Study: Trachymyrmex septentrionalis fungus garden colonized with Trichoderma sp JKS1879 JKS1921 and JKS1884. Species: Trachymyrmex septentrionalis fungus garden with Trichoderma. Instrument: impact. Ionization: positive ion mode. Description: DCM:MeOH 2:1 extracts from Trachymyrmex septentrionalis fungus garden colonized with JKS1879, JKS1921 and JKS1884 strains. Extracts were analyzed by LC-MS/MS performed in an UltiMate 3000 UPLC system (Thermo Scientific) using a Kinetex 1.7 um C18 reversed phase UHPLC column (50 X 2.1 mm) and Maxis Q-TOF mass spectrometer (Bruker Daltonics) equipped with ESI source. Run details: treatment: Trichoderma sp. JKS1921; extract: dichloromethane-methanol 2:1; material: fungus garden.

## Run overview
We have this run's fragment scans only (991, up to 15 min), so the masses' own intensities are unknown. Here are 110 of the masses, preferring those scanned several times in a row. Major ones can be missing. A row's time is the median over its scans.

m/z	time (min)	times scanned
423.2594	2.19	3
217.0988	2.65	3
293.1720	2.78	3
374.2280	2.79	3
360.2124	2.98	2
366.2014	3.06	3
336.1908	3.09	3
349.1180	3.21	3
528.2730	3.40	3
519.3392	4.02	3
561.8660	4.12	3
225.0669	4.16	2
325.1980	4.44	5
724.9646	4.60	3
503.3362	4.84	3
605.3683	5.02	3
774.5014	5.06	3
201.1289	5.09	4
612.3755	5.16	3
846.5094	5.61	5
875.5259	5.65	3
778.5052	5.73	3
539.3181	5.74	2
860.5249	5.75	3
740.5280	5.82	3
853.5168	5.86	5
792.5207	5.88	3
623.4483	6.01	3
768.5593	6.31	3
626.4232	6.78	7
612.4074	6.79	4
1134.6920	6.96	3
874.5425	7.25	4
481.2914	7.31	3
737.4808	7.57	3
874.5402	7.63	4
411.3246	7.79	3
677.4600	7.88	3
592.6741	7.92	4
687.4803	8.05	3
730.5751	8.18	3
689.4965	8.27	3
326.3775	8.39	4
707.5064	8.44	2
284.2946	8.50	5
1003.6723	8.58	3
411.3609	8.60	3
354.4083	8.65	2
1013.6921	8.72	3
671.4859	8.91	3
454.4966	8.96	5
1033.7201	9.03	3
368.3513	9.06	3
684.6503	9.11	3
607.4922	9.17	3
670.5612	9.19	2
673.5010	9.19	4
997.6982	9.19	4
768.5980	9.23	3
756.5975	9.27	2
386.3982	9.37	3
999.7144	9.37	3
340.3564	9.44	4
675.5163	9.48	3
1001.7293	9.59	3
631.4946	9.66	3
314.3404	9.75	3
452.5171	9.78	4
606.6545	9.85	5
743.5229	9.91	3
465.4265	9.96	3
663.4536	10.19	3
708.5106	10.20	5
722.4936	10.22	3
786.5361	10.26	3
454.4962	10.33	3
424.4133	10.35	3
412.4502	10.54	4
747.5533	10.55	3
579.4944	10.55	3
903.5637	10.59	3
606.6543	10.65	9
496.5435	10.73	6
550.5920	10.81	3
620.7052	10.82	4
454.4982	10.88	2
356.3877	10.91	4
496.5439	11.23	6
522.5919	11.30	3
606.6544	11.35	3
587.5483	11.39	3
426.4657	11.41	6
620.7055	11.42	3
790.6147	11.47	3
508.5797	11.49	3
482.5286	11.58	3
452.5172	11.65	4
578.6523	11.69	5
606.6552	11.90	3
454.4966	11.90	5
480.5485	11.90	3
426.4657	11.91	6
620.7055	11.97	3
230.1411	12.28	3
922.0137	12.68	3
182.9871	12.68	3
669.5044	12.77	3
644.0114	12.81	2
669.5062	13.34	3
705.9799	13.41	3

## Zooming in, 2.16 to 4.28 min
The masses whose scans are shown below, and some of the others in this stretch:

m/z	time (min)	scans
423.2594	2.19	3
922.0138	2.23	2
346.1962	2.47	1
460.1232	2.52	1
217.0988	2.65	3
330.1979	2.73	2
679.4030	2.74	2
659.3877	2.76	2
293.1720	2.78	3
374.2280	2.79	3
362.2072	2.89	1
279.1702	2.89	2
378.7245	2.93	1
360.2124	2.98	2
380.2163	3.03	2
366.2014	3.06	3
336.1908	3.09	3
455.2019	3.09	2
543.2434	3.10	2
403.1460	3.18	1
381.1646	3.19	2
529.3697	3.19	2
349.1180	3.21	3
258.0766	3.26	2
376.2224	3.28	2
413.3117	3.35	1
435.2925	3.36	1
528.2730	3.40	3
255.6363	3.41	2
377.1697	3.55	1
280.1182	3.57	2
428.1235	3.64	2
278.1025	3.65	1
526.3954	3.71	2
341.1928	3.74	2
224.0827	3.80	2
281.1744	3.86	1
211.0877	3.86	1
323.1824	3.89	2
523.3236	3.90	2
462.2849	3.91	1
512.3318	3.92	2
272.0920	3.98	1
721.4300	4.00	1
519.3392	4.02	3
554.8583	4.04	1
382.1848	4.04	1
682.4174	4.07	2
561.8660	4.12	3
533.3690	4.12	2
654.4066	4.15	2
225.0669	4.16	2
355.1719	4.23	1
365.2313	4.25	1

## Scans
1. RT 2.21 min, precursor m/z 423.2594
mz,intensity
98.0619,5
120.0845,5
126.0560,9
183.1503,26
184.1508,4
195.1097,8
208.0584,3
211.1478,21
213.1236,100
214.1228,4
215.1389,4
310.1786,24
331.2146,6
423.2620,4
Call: C21H35N4O5+; most likely C21H34N4O5 as [M+H]+. No structure assigned. Likely class: Polypeptides.
Peak assignments: 126.0560 = C6H8NO2+; 183.1503 = C10H19N2O+; 195.1097 = C5H15N4O4+; 211.1478 = C16H19+; 213.1236 = C10H17N2O3+; 214.1228 = C14H16NO+; 310.1786 = C15H24N3O4+; 331.2146 = C18H27N4O2+ (C3H8O3 lost); 423.2620 = precursor
Candidates for C21H34N4O5 [M+H]+, with the chance of each: CC(C)CC(N)C(=O)N1CCCC1C(=O)N1CCCC1C(=O)N1CCCC1C(=O)O (in silico) 0.10; CCC(C)C(N)C(=O)N1CCCC1C(=O)N1CCCC1C(=O)N1CCCC1C(=O)O (in silico) 0.09; none of these 0.81

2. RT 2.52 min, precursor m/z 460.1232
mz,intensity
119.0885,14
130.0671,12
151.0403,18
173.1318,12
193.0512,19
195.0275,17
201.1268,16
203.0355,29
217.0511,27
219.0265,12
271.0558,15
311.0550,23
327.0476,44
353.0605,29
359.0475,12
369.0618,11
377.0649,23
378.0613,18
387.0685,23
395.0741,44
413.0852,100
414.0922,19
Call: Mass differences fit C3H9NO2 to 369.0618. Low-mass fragments fit 130.0671 C9H8N+.

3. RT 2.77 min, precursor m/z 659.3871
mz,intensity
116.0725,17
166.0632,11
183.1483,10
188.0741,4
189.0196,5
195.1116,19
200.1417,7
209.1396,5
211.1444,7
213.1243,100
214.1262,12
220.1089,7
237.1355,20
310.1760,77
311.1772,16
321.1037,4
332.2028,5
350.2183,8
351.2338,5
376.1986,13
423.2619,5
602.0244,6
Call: [M+H]+ of C32H50N8O7; a weak lead is CC(C)CC(NC(=O)C(Cc1cnc[nH]1)NC(=O)C(N)C(C)C)C(=O)N1CCCC1C(=O)N1CCCC1C(=O)N1CCCC1C(=O)O or something close to it.
Peak assignments: 116.0725 = C5H10NO2+; 211.1444 = C11H19N2O2+; 213.1243 = C10H17N2O3+; 220.1089 = C11H14N3O2+; 321.1037 = C22H13N2O+; 332.2028 = C23H26NO+
Candidates for C32H50N8O7 [M+H]+, with the chance of each: CC(C)CC(NC(=O)C(Cc1cnc[nH]1)NC(=O)C(N)C(C)C)C(=O)N1CCCC1C(=O)N1CCCC1C(=O)N1CCCC1C(=O)O 0.34; CCC(C)C(NC(=O)C(Cc1cnc[nH]1)NC(=O)C(N)C(C)C)C(=O)N1CCCC1C(=O)N1CCCC1C(=O)N1CCCC1C(=O)O (in silico) 0.05; none of these 0.61

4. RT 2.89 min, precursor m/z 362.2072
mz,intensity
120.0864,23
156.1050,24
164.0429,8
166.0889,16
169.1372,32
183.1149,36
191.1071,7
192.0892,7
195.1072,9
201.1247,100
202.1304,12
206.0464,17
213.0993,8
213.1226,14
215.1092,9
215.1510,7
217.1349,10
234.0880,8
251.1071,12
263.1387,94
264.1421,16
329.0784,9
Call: C19H28N3O4+; most likely C19H27N3O4 as [M+H]+. No structure assigned.
Peak assignments: 183.1149 = C9H15N2O2+; 191.1071 = C12H15O2+; 201.1247 = C9H17N2O3+; 206.0464 = C10H8NO4+; 215.1092 = C14H15O2+; 217.1349 = C13H17N2O+; 234.0880 = C11H12N3O3+; 251.1071 = C17H15O2+; 263.1387 = C14H19N2O3+ (C5H9NO lost)
Candidates for C19H27N3O4 [M+H]+, with the chance of each: Val-Pro-Phe, CC(C)C(N)C(=O)N1CCCC1C(=O)NC(Cc1ccccc1)C(=O)O 0.44; none of these 0.56

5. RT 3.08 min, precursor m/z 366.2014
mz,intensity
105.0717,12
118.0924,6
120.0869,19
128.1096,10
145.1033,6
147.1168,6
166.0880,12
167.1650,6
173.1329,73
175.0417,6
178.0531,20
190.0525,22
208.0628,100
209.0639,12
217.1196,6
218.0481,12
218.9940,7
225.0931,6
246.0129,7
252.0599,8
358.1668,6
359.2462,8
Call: C18H28N3O5+; most likely C18H27N3O5 as [M+H]+. No structure assigned.
Peak assignments: 105.0717 = C8H9+; 147.1168 = C11H15+; 166.0880 = C9H12NO2+; 173.1329 = C13H17+; 208.0628 = C10H10NO4+; 217.1196 = C9H17N2O4+; 225.0931 = C15H13O2+
Candidates for C18H27N3O5 [M+H]+, with the chance of each: Leu-Ser-Phe, CC(C)CC(N)C(=O)NC(CO)C(=O)NC(Cc1ccccc1)C(=O)O 0.05; Ser-Leu-Phe, CC(C)CC(NC(=O)C(N)CO)C(=O)NC(Cc1ccccc1)C(=O)O 0.04; Val-Thr-Phe, CC(C)C(N)C(=O)NC(C(=O)NC(Cc1ccccc1)C(=O)O)C(C)O 0.03; none of these 0.88

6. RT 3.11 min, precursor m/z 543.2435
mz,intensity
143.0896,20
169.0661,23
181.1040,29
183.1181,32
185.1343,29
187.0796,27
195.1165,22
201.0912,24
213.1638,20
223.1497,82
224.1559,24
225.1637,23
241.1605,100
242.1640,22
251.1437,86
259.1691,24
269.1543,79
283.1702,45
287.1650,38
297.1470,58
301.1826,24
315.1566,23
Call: The ion is C26H39O12+.
Peak assignments: 169.0661 = C12H9O+; 183.1181 = C14H15+; 185.1343 = C14H17+; 195.1165 = C15H15+; 201.0912 = C13H13O2+; 213.1638 = C16H21+; 223.1497 = C17H19+; 225.1637 = C17H21+; 241.1605 = C17H21O+; 251.1437 = C18H19O+; 259.1691 = C17H23O2+; 269.1543 = C18H21O2+; 283.1702 = C19H23O2+; 287.1650 = C18H23O3+; 301.1826 = C19H25O3+

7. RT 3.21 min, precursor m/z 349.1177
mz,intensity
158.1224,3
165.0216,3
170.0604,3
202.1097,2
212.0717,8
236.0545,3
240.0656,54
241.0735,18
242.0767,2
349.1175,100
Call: C20H17N2O4+; most likely C20H16N2O4 as [M+H]+. No structure assigned.
Peak assignments: 170.0604 = C11H8NO+; 212.0717 = C13H10NO2+; 240.0656 = C14H10NO3+; 241.0735 = C14H11NO3+•; 349.1175 = precursor

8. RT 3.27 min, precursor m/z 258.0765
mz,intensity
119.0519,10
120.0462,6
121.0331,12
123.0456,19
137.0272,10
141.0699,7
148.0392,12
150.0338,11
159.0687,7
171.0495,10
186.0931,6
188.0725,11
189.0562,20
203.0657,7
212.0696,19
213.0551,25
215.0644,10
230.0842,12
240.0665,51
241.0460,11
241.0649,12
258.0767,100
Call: Tentative composition C14H12NO4+.
Peak assignments: 120.0462 = C7H6NO+; 123.0456 = C7H7O2+; 141.0699 = C11H9+; 148.0392 = C8H6NO2+; 159.0687 = C10H9NO+•; 186.0931 = C12H12NO+ (C2O3 lost); 188.0725 = C11H10NO2+ (C3H2O2 lost); 189.0562 = C11H9O3+ (C3H3NO lost); 213.0551 = C13H9O3+ (CH3NO lost); 230.0842 = C13H12NO3+ (CO lost); 240.0665 = C14H10NO3+ (H2O lost); 258.0767 = precursor
Candidates for C14H11NO4 [M+H]+, with the chance of each: 4-(6-hydroxy-1,2-benzoxazol-3-yl)-6-methylbenzene-1,3-diol, Cc1cc(-c2noc3cc(O)ccc23)c(O)cc1O 0.19; Griffithazanone A, CC1C2=C(NC(=O)C1O)C(=O)c1ccccc1C2=O 0.04; none of these 0.77

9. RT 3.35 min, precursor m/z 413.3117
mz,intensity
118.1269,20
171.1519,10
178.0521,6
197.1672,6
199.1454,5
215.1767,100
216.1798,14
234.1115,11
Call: C21H41N4O4+; most likely C21H40N4O4 as [M+H]+. No structure assigned.
Peak assignments: 178.0521 = C9H8NO3+; 197.1672 = C11H21N2O+; 199.1454 = C10H19N2O2+; 215.1767 = C11H23N2O2+

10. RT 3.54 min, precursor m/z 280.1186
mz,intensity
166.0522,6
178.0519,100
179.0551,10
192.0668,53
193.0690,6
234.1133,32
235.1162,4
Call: C14H18NO5+; most likely C14H17NO5 as [M+H]+. No structure assigned. Likely class: Carboxylic acids and derivatives.
Peak assignments: 178.0519 = C9H8NO3+; 192.0668 = C10H10NO3+ (C4H8O2 lost); 234.1133 = C13H16NO3+ (CH2O2 lost)
Candidates for C14H17NO5 [M+H]+, with the chance of each: CC(C)CC(C(=O)O)N1Cc2c(O)cc(O)cc2C1=O (in silico) 0.22; none of these 0.78

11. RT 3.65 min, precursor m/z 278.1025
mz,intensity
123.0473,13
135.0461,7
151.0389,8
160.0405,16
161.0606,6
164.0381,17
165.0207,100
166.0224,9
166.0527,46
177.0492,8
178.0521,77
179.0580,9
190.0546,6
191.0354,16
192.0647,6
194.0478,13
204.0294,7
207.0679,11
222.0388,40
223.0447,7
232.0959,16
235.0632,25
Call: The ion is C14H16NO5+.
Peak assignments: 151.0389 = C8H7O3+; 160.0405 = C9H6NO2+; 161.0606 = C10H9O2+; 178.0521 = C9H8NO3+; 191.0354 = C10H7O4+ (C4H9NO lost); 204.0294 = C10H6NO4+ (C4H10O lost); 207.0679 = C11H11O4+ (C3H5NO lost); 235.0632 = C12H11O5+ (C2H5N lost)

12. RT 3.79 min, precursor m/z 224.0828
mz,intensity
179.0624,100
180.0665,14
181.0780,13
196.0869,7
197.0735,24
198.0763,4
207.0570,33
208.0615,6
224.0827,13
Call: C13H9N3O, seen as [M+H]+; assigned to phenazine-1-carboxamide, NC(=O)c1cccc2nc3ccccc3nc12.
Peak assignments: 179.0624 = C12H7N2+ (CH3NO lost); 181.0780 = C12H9N2+ (HNCO lost); 196.0869 = C12H10N3+ (CO lost); 197.0735 = C12H9N2O+ (HCN lost); 207.0570 = C13H7N2O+ (NH3 lost); 224.0827 = precursor
Candidates for C13H9N3O [M+H]+, with the chance of each: phenazine-1-carboxamide, NC(=O)c1cccc2nc3ccccc3nc12 0.93; none of these 0.07

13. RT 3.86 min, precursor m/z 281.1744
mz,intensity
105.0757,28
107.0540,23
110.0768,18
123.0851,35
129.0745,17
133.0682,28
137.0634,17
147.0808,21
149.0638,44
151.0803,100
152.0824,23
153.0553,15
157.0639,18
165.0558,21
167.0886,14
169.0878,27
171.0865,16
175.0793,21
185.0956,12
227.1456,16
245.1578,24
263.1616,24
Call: C16H25O4+; most likely C16H24O4 as [M+H]+. No structure assigned. Some main peaks are unassigned, so the spectrum may be mixed.

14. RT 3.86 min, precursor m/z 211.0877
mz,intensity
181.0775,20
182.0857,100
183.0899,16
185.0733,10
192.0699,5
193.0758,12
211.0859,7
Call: C13H11N2O+; most likely C13H10N2O as [M+H]+. No structure assigned.
Peak assignments: 181.0775 = C12H9N2+ (CH2O lost); 182.0857 = C12H10N2+•; 185.0733 = C11H9N2O+ (C2H2 lost); 193.0758 = C13H9N2+ (H2O lost); 211.0859 = precursor
Candidates for C13H10N2O [M+H]+, with the chance of each: OC=Cc1nccc2c1[nH]c1ccccc12 (in silico) 0.07; 2-(9H-pyrido[3,4-b]indol-4-yl)acetaldehyde, O=CCc1cncc2[nH]c3ccccc3c12 0.03; none of these 0.90

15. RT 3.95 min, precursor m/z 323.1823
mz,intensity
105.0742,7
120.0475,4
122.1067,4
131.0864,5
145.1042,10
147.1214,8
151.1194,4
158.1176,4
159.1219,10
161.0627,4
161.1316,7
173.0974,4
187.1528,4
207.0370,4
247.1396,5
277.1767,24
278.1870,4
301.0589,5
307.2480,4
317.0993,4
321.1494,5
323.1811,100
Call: Ranked ion formulas (unconfirmed): C14H31N2O2S2+, score 0.34. Mass differences fit C6H10O5 to 161.1316. Low-mass fragments fit 131.0864 C10H11+.

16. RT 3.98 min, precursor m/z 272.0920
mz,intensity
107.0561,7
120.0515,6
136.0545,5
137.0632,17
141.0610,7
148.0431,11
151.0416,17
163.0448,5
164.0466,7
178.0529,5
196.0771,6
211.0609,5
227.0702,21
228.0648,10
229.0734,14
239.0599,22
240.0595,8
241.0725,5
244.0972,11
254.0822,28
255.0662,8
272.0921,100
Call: C15H14NO4+; most likely C15H13NO4 as [M+H]+. No structure assigned.
Peak assignments: 164.0466 = C9H8O3+•; 196.0771 = C13H10NO+ (C2H4O3 lost); 227.0702 = C14H11O3+ (CH3NO lost); 229.0734 = C13H11NO3+•; 239.0599 = C14H9NO3+•; 244.0972 = C14H14NO3+ (CO lost); 254.0822 = C15H12NO3+ (H2O lost); 255.0662 = C15H11O4+ (NH3 lost); 272.0921 = precursor

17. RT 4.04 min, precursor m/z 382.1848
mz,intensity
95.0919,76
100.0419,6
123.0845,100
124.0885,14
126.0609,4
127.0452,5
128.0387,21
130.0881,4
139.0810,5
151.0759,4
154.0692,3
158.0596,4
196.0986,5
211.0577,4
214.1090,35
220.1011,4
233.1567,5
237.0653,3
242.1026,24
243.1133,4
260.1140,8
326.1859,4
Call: C19H28NO7+; most likely C19H27NO7 as [M+H]+. No structure assigned. Some main peaks are unassigned, so the spectrum may be mixed.

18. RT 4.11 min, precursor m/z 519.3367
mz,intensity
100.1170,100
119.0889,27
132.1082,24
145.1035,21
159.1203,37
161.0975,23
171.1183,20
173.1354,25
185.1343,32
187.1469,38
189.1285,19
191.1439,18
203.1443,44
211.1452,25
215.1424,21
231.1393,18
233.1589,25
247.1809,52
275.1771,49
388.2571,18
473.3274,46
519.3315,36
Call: Low-mass fragments fit 171.1183 C13H15+.

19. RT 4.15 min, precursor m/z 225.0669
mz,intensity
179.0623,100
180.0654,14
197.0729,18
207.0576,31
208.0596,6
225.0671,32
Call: C13H8N2O2, seen as [M+H]+. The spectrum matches phenazine-1-carboxylic acid, c1ccc(C(=O)O)c2nc3ccccc3nc12 (MSI level 2). Stereochemistry is not determined.
Peak assignments: 179.0623 = C12H7N2+ (CH2O2 lost); 197.0729 = C12H9N2O+ (CO lost); 207.0576 = C13H7N2O+ (H2O lost); 225.0671 = precursor

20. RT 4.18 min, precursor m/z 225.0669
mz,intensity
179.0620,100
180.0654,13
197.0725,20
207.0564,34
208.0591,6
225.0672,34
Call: phenazine-1-carboxylic acid, C13H8N2O2, [M+H]+, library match (level 2). SMILES O=C(O)c1cccc2nc3ccccc3nc12.
Peak assignments: 179.0620 = C12H7N2+ (CH2O2 lost); 197.0725 = C12H9N2O+ (CO lost); 207.0564 = C13H7N2O+ (H2O lost); 225.0672 = precursor

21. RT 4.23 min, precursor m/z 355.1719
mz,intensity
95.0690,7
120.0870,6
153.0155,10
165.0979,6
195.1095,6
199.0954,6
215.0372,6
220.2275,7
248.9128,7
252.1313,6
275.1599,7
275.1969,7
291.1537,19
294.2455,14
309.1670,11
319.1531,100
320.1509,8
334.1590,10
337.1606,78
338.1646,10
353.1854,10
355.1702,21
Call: Tentative composition C16H28NaO7+.
Peak assignments: 153.0155 = C5H6NaO4+; 199.0954 = C8H16NaO4+; 309.1670 = C15H26NaO5+ (CH2O2 lost)

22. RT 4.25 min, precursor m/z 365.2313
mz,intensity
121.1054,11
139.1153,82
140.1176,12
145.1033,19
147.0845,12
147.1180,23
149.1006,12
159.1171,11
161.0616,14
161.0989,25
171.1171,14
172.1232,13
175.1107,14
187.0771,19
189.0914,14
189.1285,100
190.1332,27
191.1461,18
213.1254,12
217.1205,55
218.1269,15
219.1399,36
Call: The ion is C21H33O5+.

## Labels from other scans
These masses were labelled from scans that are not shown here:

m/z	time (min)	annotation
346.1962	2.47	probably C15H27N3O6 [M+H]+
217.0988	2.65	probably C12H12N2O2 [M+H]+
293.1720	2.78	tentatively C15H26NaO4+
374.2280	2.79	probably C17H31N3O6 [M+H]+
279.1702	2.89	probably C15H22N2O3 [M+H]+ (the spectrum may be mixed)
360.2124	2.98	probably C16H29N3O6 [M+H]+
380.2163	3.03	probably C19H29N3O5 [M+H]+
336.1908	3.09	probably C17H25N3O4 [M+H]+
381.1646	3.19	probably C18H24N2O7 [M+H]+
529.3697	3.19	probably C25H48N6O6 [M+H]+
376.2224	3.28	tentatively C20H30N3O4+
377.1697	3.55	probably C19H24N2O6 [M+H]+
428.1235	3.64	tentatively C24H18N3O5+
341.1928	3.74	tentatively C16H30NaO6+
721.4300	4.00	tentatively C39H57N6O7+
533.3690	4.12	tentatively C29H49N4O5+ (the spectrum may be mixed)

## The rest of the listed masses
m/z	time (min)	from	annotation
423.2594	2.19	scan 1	probably C21H34N4O5 [M+H]+
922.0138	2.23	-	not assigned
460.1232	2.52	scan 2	not assigned
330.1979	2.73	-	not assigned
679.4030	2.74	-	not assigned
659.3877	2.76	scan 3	tentatively CC(C)CC(NC(=O)C(Cc1cnc[nH]1)NC(=O)C(N)C(C)C)C(=O)N1CCCC1C(=O)N1CCCC1C(=O)N1CCCC1C(=O)O or an isomer, C32H50N8O7 [M+H]+
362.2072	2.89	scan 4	probably C19H27N3O4 [M+H]+
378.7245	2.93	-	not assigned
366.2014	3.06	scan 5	probably C18H27N3O5 [M+H]+
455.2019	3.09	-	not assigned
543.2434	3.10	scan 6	C26H39O12+
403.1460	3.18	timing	probably [M+Na]+ of the molecule that gives 381.1646 (C18H24N2O7)
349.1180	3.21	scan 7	probably C20H16N2O4 [M+H]+
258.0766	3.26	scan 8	tentatively C14H12NO4+
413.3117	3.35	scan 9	probably C21H40N4O4 [M+H]+
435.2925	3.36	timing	probably [M+Na]+ of the molecule that gives 413.3117 (C21H40N4O4)
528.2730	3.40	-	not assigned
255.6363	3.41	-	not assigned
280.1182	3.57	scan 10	probably C14H17NO5 [M+H]+
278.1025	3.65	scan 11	C14H16NO5+
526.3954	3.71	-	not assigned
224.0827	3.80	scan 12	phenazine-1-carboxamide, C13H9N3O [M+H]+
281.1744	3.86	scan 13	probably C16H24O4 [M+H]+ (the spectrum may be mixed)
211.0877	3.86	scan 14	probably C13H10N2O [M+H]+
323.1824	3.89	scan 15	not assigned
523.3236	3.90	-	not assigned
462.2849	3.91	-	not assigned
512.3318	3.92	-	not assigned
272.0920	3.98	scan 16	probably C15H13NO4 [M+H]+
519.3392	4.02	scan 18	not assigned
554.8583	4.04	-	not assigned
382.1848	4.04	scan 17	probably C19H27NO7 [M+H]+ (the spectrum may be mixed)
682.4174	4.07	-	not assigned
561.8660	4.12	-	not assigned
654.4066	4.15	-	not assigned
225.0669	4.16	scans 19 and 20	putatively phenazine-1-carboxylic acid, C13H8N2O2 [M+H]+
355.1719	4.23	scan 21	tentatively C16H28NaO7+
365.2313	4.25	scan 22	probably C21H33O5+

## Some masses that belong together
- At 3.19 min, 2 masses probably come from one molecule, C18H24N2O7: 381.1646 [M+H]+ and 403.1460 [M+Na]+.
- At 3.35 min, 2 masses probably come from one molecule, C21H40N4O4: 413.3117 [M+H]+ and 435.2925 [M+Na]+.